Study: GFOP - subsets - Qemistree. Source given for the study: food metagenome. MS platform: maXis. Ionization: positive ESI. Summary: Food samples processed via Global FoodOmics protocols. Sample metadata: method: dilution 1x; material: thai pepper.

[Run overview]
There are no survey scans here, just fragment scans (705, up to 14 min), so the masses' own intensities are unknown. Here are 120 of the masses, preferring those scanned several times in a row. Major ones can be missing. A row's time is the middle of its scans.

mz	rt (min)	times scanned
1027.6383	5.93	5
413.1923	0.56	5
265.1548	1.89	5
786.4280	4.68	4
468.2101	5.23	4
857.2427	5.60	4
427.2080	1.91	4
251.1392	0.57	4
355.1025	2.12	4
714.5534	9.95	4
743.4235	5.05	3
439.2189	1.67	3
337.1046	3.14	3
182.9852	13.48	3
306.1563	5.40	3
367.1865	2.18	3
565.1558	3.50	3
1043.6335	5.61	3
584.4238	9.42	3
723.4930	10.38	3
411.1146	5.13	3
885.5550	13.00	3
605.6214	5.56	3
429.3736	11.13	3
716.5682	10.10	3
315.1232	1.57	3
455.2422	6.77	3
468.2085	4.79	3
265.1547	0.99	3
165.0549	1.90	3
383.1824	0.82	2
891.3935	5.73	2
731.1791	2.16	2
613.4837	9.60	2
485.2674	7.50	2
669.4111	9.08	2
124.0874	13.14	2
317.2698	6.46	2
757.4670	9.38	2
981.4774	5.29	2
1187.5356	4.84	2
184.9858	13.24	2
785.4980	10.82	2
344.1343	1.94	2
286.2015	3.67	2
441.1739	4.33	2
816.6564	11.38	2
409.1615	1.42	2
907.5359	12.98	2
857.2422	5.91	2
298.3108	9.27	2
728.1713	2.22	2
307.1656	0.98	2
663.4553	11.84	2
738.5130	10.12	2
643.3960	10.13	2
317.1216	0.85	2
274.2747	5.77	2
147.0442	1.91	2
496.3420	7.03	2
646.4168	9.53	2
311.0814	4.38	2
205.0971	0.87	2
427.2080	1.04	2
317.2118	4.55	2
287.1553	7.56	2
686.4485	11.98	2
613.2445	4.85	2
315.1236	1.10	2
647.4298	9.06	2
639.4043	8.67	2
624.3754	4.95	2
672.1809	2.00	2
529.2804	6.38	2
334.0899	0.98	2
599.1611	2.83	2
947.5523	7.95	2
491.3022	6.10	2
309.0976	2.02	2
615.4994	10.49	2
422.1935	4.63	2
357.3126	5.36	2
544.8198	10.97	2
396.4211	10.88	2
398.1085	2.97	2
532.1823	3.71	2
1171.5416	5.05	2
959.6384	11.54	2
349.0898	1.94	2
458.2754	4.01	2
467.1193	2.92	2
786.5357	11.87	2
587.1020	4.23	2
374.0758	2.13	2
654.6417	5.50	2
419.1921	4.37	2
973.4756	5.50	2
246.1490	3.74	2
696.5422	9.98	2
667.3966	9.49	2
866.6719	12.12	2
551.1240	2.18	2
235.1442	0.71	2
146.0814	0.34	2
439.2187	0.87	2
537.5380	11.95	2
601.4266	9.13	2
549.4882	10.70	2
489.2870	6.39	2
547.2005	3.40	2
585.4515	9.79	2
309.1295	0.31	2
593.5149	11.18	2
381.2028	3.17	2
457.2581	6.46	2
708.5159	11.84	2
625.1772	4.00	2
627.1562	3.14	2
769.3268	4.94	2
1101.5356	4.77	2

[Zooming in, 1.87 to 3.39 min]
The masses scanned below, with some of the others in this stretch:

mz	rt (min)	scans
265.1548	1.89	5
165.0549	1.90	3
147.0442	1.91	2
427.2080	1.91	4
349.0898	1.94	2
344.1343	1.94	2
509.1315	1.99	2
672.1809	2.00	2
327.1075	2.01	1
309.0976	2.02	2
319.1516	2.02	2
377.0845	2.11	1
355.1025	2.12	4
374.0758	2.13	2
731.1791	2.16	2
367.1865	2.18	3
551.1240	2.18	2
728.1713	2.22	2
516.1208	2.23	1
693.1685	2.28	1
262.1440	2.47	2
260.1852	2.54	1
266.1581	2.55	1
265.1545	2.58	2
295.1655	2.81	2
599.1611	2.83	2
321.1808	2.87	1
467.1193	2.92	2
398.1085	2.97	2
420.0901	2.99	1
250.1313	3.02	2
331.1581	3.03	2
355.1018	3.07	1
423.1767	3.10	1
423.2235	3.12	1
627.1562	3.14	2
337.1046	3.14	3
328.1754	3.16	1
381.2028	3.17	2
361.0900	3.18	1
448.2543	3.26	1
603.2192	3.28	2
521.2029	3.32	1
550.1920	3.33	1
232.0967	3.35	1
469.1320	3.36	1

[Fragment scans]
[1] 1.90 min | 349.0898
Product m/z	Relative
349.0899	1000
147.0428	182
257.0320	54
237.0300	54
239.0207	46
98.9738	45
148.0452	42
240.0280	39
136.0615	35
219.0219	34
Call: Ion formula C15H18NaO8+; adduct and structure open. A better scan would help confirm this.

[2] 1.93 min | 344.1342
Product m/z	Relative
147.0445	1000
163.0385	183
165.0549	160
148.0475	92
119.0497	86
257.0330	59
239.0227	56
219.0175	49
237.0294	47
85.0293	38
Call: Tentatively Coumaroyl Hexoside, O=C(C=Cc1ccc(O)cc1)OC1OC(CO)C(O)C(O)C1O or a related isomer (C15H18O8, [M+NH4]+).
Annotated peaks:
  119.0497: C8H7O+
  147.0445: C9H7O2+
  163.0385: C9H7O3+
  165.0549: C9H9O3+

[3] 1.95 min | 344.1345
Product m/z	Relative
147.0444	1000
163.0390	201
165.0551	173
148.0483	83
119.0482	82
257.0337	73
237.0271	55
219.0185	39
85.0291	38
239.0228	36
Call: Tentatively Coumaroyl Hexoside, O=C(C=Cc1ccc(O)cc1)OC1OC(CO)C(O)C(O)C1O or a related isomer (C15H18O8, [M+NH4]+). Another ion of the same compound would help confirm this.
Annotated peaks:
  147.0444: C9H7O2+
  163.0390: C9H7O3+
  165.0551: C9H9O3+

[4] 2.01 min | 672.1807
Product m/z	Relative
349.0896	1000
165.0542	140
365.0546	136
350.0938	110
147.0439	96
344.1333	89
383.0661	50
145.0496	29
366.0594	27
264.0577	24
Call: Tentative formulas, best first: C32H31N3NaO12+ 0.13. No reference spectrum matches.

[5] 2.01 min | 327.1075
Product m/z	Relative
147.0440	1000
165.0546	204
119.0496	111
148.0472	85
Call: Appears at about the same time as scan 2, and together they fit one molecule, C15H18O8, as [M+NH4]+ there and [M+H]+ here. Likely Coumaroyl Hexoside, O=C(C=Cc1ccc(O)cc1)OC1OC(CO)C(O)C(O)C1O or a close isomer (C15H18O8, [M+H]+). Class: Cinnamic acids and derivatives.
Candidates for C15H18O8 [M+H]+, with the chance of each:
  Coumaroyl Hexoside, O=C(C=Cc1ccc(O)cc1)OC1OC(CO)C(O)C(O)C1O (0.22)
  O=C(O)C=Cc1ccc(OC2OC(CO)C(O)C(O)C2O)cc1 (0.07)
  O=C(C=Cc1ccccc1O)OC1OC(CO)C(O)C(O)C1O (0.04)
  O=C(C=Cc1ccc(O)cc1)OCC1OC(O)C(O)C(O)C1O (0.03)
  O=c1ccc2c(o1)CC(OC1OC(CO)C(O)C(O)C1O)C=C2 (0.03)
  not listed (0.61)
Annotated peaks:
  119.0496: C8H7O+
  147.0440: C9H7O2+
  165.0546: C9H9O3+

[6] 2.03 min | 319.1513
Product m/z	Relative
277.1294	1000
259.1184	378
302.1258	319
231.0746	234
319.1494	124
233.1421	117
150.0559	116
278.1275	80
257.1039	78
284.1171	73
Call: Best ion formula, uncertain: C14H19N6O3+.
Annotated peaks:
  150.0559: C8H8NO2+
  231.0746: C10H9N5O2+•
  257.1039: C13H13N4O2+ (loss of CH6N2O)
  259.1184: C13H15N4O2+ (loss of CH4N2O)
  277.1294: C13H17N4O3+ (loss of CH2N2)
  302.1258: C14H16N5O3+ (loss of NH3)
  319.1494: C14H19N6O3+ precursor

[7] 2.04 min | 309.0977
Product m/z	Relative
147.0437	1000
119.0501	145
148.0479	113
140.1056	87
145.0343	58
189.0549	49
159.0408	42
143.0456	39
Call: Tentatively O=C(C=Cc1ccc(O)cc1)OC1C(O)OC(CO)C(O)C1O or a related isomer (C15H18O8, [M+H-H2O]+).
Annotated peaks:
  119.0501: C8H7O+
  147.0437: C9H7O2+
  189.0549: C11H9O3+

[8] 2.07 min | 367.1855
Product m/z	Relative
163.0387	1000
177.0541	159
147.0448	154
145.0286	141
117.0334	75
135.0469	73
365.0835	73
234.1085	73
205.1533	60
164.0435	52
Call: Tentative formulas, best first: C18H27N2O6+ 0.10. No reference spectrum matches. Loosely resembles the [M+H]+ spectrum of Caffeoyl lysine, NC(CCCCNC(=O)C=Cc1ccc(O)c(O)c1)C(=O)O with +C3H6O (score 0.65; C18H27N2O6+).

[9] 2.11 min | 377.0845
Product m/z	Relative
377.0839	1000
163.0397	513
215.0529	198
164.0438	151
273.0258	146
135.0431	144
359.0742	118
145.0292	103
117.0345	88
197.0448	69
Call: C16H18O9, [M+Na]+: Chlorogenic Acid or an isomer (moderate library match). O=C(C=Cc1ccc(O)c(O)c1)OC1CC(O)(C(=O)O)CC(O)C1O.
Annotated peaks:
  117.0345: C8H5O+
  145.0292: C9H5O2+
  163.0397: C9H7O3+
  197.0448: C9H9O5+
  215.0529: C7H12NaO6+
  377.0839: C16H18NaO9+ precursor

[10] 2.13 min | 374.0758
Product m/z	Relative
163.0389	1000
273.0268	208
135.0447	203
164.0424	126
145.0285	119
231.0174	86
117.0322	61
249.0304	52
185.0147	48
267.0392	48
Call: Tentative formulas, best first: C13H17N3O8P+ 0.21. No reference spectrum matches.

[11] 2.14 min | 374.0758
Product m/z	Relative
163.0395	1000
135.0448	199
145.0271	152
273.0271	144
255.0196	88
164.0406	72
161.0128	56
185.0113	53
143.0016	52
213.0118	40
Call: No confident formula. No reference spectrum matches.

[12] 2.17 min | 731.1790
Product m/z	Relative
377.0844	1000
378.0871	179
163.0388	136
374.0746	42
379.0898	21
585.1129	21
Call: Elutes with scan 9, and the two masses fit one molecule, C16H18O9, as [M+Na]+ there and [2M+Na]+ here. So this ion is probably C32H36NaO18+.
Annotated peaks:
  163.0388: C9H7O3+
  377.0844: C16H18NaO9+

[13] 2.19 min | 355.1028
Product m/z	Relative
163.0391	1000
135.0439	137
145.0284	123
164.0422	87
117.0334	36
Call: Appears at about the same time as scan 9, and together they fit one molecule, C16H18O9, as [M+Na]+ there and [M+H]+ here. [M+H]+ of Chlorogenic Acid (C16H18O9); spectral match. O=C(C=Cc1ccc(O)c(O)c1)OC1CC(O)(C(=O)O)CC(O)C1O The spectrum does not separate it from Cryptochlorogenic acid (O=C(C=Cc1ccc(O)c(O)c1)OC1C(O)CC(O)(C(=O)O)CC1O).
Annotated peaks:
  117.0334: C8H5O+
  135.0439: C8H7O2+
  145.0284: C9H5O2+
  163.0391: C9H7O3+

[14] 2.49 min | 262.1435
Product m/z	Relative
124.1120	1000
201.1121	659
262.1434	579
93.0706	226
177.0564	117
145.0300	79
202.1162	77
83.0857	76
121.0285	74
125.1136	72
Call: By mass alone: 124.1120 C8H14N+, 93.0706 C7H9+, 83.0857 C6H11+. No confident formula. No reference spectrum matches.

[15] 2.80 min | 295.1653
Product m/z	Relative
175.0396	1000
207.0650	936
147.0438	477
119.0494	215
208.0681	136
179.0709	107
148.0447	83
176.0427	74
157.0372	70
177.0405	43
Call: Ion formula C15H23N2O4+; adduct and structure open.
Annotated peaks:
  119.0494: C8H7O+
  147.0438: C9H7O2+
  179.0709: C10H11O3+
  207.0650: C11H11O4+ (loss of C4H12N2)

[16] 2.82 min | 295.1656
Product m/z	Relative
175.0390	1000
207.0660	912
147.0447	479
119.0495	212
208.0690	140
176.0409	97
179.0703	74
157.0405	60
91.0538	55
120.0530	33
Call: Ion formula C15H23N2O4+; adduct and structure open.
Annotated peaks:
  91.0538: C7H7+
  119.0495: C8H7O+
  147.0447: C9H7O2+
  157.0405: C9H5N2O+
  179.0703: C10H11O3+
  207.0660: C11H11O4+ (loss of C4H12N2)

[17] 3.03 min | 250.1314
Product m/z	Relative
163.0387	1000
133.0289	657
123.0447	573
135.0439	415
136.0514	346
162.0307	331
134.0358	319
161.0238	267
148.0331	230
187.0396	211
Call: No confident formula. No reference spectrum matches.

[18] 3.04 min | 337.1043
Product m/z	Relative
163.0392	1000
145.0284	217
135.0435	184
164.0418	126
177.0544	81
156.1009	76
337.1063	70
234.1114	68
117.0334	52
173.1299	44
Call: [M+Na]+ of C18H18O5; best candidate, uncertain: Diethylene glycol dibenzoate, O=C(OCCOCCOC(=O)c1ccccc1)c1ccccc1. Another ion of the same compound would help confirm this.
Annotated peaks:
  117.0334: C8H5O+
  135.0435: C8H7O2+
  145.0284: C9H5O2+
  163.0392: C9H7O3+
  177.0544: C10H9O3+
  337.1063: C18H18NaO5+ precursor

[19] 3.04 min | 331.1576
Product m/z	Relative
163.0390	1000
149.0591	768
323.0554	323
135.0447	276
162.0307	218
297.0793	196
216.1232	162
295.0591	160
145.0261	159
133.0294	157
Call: No confident formula. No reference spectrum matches.

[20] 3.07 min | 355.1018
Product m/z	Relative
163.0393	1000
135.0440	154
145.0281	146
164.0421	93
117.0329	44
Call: Putatively Chlorogenic Acid (C16H18O9, [M+H]+): O=C(C=Cc1ccc(O)c(O)c1)OC1CC(O)(C(=O)O)CC(O)C1O Alternative with the same formula: Cryptochlorogenic acid (O=C(C=Cc1ccc(O)c(O)c1)OC1C(O)CC(O)(C(=O)O)CC1O).
Annotated peaks:
  117.0329: C8H5O+
  135.0440: C8H7O2+
  145.0281: C9H5O2+
  163.0393: C9H7O3+

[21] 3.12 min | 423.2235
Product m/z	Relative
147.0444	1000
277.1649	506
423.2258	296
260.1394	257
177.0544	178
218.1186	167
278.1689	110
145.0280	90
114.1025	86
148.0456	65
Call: Likely formula C20H30N4O6 ([M+H]+, ion C20H31N4O6+). Class: Cinnamic acids and derivatives.
Annotated peaks:
  114.1025: C5H12N3+
  145.0280: C9H5O2+
  147.0444: C9H7O2+
  177.0544: C10H9O3+
  218.1186: C13H16NO2+
  260.1394: C14H18N3O2+
  277.1649: C13H25O6+
  423.2258: C20H31N4O6+ precursor

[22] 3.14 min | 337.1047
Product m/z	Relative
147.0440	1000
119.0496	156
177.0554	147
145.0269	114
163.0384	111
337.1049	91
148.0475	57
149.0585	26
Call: Best ion formula, uncertain: C20H17O5+.
Annotated peaks:
  119.0496: C8H7O+
  147.0440: C9H7O2+
  163.0384: C9H7O3+
  177.0554: C10H9O3+
  337.1049: C20H17O5+ precursor

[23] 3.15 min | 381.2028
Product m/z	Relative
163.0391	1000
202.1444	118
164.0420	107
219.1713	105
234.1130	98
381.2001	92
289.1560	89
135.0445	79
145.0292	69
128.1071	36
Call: Likely formula C19H28N2O6 ([M+H]+, ion C19H29N2O6+). A better scan would help confirm this.
Candidates for C19H28N2O6 [M+H]+, with the chance of each:
  O=C(C=Cc1ccccc1)NCCCCNCC(=O)C(O)C(O)C(O)CO (in silico) (0.15)
  not listed (0.85)
Annotated peaks:
  135.0445: C8H7O2+
  145.0292: C9H5O2+
  163.0391: C9H7O3+
  202.1444: C10H20NO3+
  219.1713: C10H23N2O3+
  234.1130: C13H16NO3+
  289.1560: C16H21N2O3+ (loss of C3H8O3)
  381.2001: C19H29N2O6+ precursor

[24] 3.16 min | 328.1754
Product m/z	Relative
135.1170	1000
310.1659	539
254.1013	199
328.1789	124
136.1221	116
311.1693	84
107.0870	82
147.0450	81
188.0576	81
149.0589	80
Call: Best ion formula, uncertain: C16H26NO6+. Another ion of the same compound would help confirm this.
Annotated peaks:
  135.1170: C10H15+
  147.0450: C9H7O2+
  310.1659: C16H24NO5+ (loss of H2O)
  328.1789: C16H26NO6+ precursor

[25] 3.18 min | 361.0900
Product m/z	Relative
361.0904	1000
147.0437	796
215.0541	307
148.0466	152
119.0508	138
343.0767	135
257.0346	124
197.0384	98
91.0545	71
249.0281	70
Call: Tentatively O=C(C=Cc1ccc(O)cc1)OC1CC(O)(C(=O)O)CC(O)C1O or a related isomer (C16H18O8, [M+Na]+). A better scan would help confirm this.
Candidates for C16H18O8 [M+Na]+, with the chance of each:
  O=C(C=Cc1ccc(O)cc1)OC1CC(O)(C(=O)O)CC(O)C1O (0.36)
  4-P-Coumaroylquinic acid, O=C(C=Cc1ccc(O)cc1)OC1C(O)CC(O)(C(=O)O)CC1O (0.10)
  O=C(C=Cc1ccc(O)cc1)OC(=O)C1(O)CC(O)C(O)C(O)C1 (0.03)
  not listed (0.51)
Annotated peaks:
  91.0545: C7H7+
  147.0437: C9H7O2+
  361.0904: C16H18NaO8+ precursor

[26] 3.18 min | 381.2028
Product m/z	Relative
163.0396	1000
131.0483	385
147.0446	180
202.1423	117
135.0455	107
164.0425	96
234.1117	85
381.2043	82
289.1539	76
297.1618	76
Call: Likely formula C19H28N2O6 ([M+H]+, ion C19H29N2O6+). A better scan would help confirm this.
Candidates for C19H28N2O6 [M+H]+, with the chance of each:
  O=C(C=Cc1ccccc1)NCCCCNCC(=O)C(O)C(O)C(O)CO (in silico) (0.15)
  not listed (0.85)
Annotated peaks:
  147.0446: C9H7O2+
  163.0396: C9H7O3+
  234.1117: C13H16NO3+
  289.1539: C16H21N2O3+ (loss of C3H8O3)
  381.2043: C19H29N2O6+ precursor

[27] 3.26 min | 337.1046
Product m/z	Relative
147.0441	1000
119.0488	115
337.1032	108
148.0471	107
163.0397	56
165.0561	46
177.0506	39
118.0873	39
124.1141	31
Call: Likely Diethylene glycol dibenzoate, O=C(OCCOCCOC(=O)c1ccccc1)c1ccccc1 (C18H18O5, [M+Na]+). Another ion of the same compound would help confirm this.
Annotated peaks:
  119.0488: C8H7O+
  147.0441: C9H7O2+
  163.0397: C9H7O3+
  337.1032: C18H18NaO5+ precursor

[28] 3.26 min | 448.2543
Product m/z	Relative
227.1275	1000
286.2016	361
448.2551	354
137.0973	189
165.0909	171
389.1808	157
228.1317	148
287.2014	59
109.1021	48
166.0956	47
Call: Precursor loses C3H9N to 389.1808, C6H10O5 to 286.2016. No confident formula. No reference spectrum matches.

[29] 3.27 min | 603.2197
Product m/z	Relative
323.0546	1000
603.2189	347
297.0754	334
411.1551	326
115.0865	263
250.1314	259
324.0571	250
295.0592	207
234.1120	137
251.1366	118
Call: Best ion formula, uncertain: C29H35N2O12+.
Annotated peaks:
  115.0865: C5H11N2O+
  234.1120: C13H16NO3+
  250.1314: C13H18N2O3+•
  295.0592: C17H11O5+
  297.0754: C17H13O5+
  323.0546: C18H11O6+
  411.1551: C22H23N2O6+
  603.2189: C29H35N2O12+ precursor

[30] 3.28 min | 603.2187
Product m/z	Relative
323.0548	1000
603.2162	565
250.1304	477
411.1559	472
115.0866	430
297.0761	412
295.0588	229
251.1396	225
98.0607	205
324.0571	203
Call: Best ion formula, uncertain: C29H35N2O12+.
Annotated peaks:
  98.0607: C5H8NO+
  115.0866: C5H11N2O+
  250.1304: C13H18N2O3+•
  251.1396: C13H19N2O3+
  297.0761: C17H13O5+
  323.0548: C18H11O6+
  411.1559: C22H23N2O6+
  603.2162: C29H35N2O12+ precursor

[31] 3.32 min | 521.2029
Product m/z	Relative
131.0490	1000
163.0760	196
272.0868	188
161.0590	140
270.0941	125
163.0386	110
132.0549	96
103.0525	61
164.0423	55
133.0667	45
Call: Ion formula C26H33O11+; adduct and structure open. A better scan would help confirm this.
Candidates for C26H32O11 [M+H]+, with the chance of each:
  Dehydrodiconiferyl alcohol 4-O-beta-D-glucopyranoside, COc1cc(C2Oc3c(OC)cc(C=CCO)cc3C2CO)ccc1OC1OC(CO)C(O)C(O)C1O (0.16)
  not listed (0.84)
Annotated peaks:
  131.0490: C9H7O+
  163.0386: C9H7O3+
  163.0760: C10H11O2+

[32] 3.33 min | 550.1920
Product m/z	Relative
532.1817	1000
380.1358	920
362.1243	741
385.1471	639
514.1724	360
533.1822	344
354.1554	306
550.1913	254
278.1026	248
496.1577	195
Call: Precursor loses H2O to 532.1817, 2 H2O to 514.1724. Tentative formulas, best first: C23H34N3NaO9P+ 0.08. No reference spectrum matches.

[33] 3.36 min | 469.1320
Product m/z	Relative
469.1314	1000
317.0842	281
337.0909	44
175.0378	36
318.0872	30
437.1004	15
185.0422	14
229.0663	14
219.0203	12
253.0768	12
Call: Likely Gaultherin, COC(=O)c1ccccc1OC1OC(COC2OCC(O)C(O)C2O)C(O)C(O)C1O or a close isomer (C19H26O12, [M+Na]+). Class: Organooxygen compounds.
Candidates for C19H26O12 [M+Na]+, with the chance of each:
  Gaultherin, COC(=O)c1ccccc1OC1OC(COC2OCC(O)C(O)C2O)C(O)C(O)C1O (0.39)
  not listed (0.61)
Annotated peaks:
  175.0378: C8H8NaO3+
  185.0422: C6H10NaO5+
  229.0663: C17H9O+
  317.0842: C11H18NaO9+
  337.0909: C14H18NaO8+
  469.1314: C19H26NaO12+ precursor

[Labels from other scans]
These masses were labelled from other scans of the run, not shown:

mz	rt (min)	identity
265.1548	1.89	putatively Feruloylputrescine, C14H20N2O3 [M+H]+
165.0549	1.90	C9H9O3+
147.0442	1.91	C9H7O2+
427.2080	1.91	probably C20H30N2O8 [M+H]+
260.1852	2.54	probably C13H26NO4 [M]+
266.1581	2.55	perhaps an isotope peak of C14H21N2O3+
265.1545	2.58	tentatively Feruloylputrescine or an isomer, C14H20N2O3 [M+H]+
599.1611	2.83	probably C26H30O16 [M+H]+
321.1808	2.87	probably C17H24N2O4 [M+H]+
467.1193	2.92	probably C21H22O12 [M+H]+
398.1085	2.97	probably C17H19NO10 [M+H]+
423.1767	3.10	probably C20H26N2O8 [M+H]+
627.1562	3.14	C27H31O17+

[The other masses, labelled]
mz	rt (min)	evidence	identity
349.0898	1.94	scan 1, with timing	probably [M+Na]+ of the molecule that gives 327.1075 (likely Coumaroyl Hexoside or an isomer)
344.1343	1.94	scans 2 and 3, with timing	probably [M+NH4]+ of the molecule that gives 327.1075 (likely Coumaroyl Hexoside or an isomer)
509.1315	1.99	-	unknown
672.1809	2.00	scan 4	unknown
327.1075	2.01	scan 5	likely Coumaroyl Hexoside or an isomer, C15H18O8 [M+H]+
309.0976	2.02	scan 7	tentatively O=C(C=Cc1ccc(O)cc1)OC1C(O)OC(CO)C(O)C1O or an isomer, C15H18O8 [M+H-H2O]+
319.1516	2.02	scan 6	tentatively C14H19N6O3+
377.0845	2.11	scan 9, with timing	probably [M+Na]+ of the molecule that gives 355.1025 (putatively Chlorogenic Acid or an isomer)
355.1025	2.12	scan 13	putatively Chlorogenic Acid or an isomer, C16H18O9 [M+H]+
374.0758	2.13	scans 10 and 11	unknown
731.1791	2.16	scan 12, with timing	probably [2M+Na]+ of the molecule that gives 355.1025 (putatively Chlorogenic Acid or an isomer)
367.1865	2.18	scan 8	unknown
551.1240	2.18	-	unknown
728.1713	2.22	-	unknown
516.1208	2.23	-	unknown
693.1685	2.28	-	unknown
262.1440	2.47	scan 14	unknown
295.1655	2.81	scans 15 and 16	C15H23N2O4+
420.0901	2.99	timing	probably [M+Na]+ of the molecule that gives 398.1085 (C17H19NO10)
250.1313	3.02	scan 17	unknown
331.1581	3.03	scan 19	unknown
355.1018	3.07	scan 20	putatively Chlorogenic Acid or an isomer, C16H18O9 [M+H]+
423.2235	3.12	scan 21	probably C20H30N4O6 [M+H]+
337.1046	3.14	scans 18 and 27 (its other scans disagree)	likely Diethylene glycol dibenzoate, C18H18O5 [M+Na]+, usually a lab contaminant
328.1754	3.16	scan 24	tentatively C16H26NO6+
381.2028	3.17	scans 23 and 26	probably C19H28N2O6 [M+H]+
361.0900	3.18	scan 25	tentatively O=C(C=Cc1ccc(O)cc1)OC1CC(O)(C(=O)O)CC(O)C1O or an isomer, C16H18O8 [M+Na]+
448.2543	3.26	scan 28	unknown
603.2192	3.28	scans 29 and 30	tentatively C29H35N2O12+
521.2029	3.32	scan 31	probably C26H33O11+
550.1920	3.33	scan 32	unknown
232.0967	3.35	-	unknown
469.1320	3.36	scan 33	likely Gaultherin or an isomer, C19H26O12 [M+Na]+

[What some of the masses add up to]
- At 2.01 min, 3 masses probably come from one molecule, likely Coumaroyl Hexoside or an isomer (C15H18O8): 327.1075 [M+H]+, 349.0898 [M+Na]+ and 344.1343 [M+NH4]+.
- At 2.12 min, 3 masses probably come from one molecule, putatively Chlorogenic Acid or an isomer (C16H18O9): 355.1025 [M+H]+, 377.0845 [M+Na]+ and 731.1791 [2M+Na]+.
- At 2.97 min, 2 masses probably come from one molecule, C17H19NO10: 398.1085 [M+H]+ and 420.0901 [M+Na]+.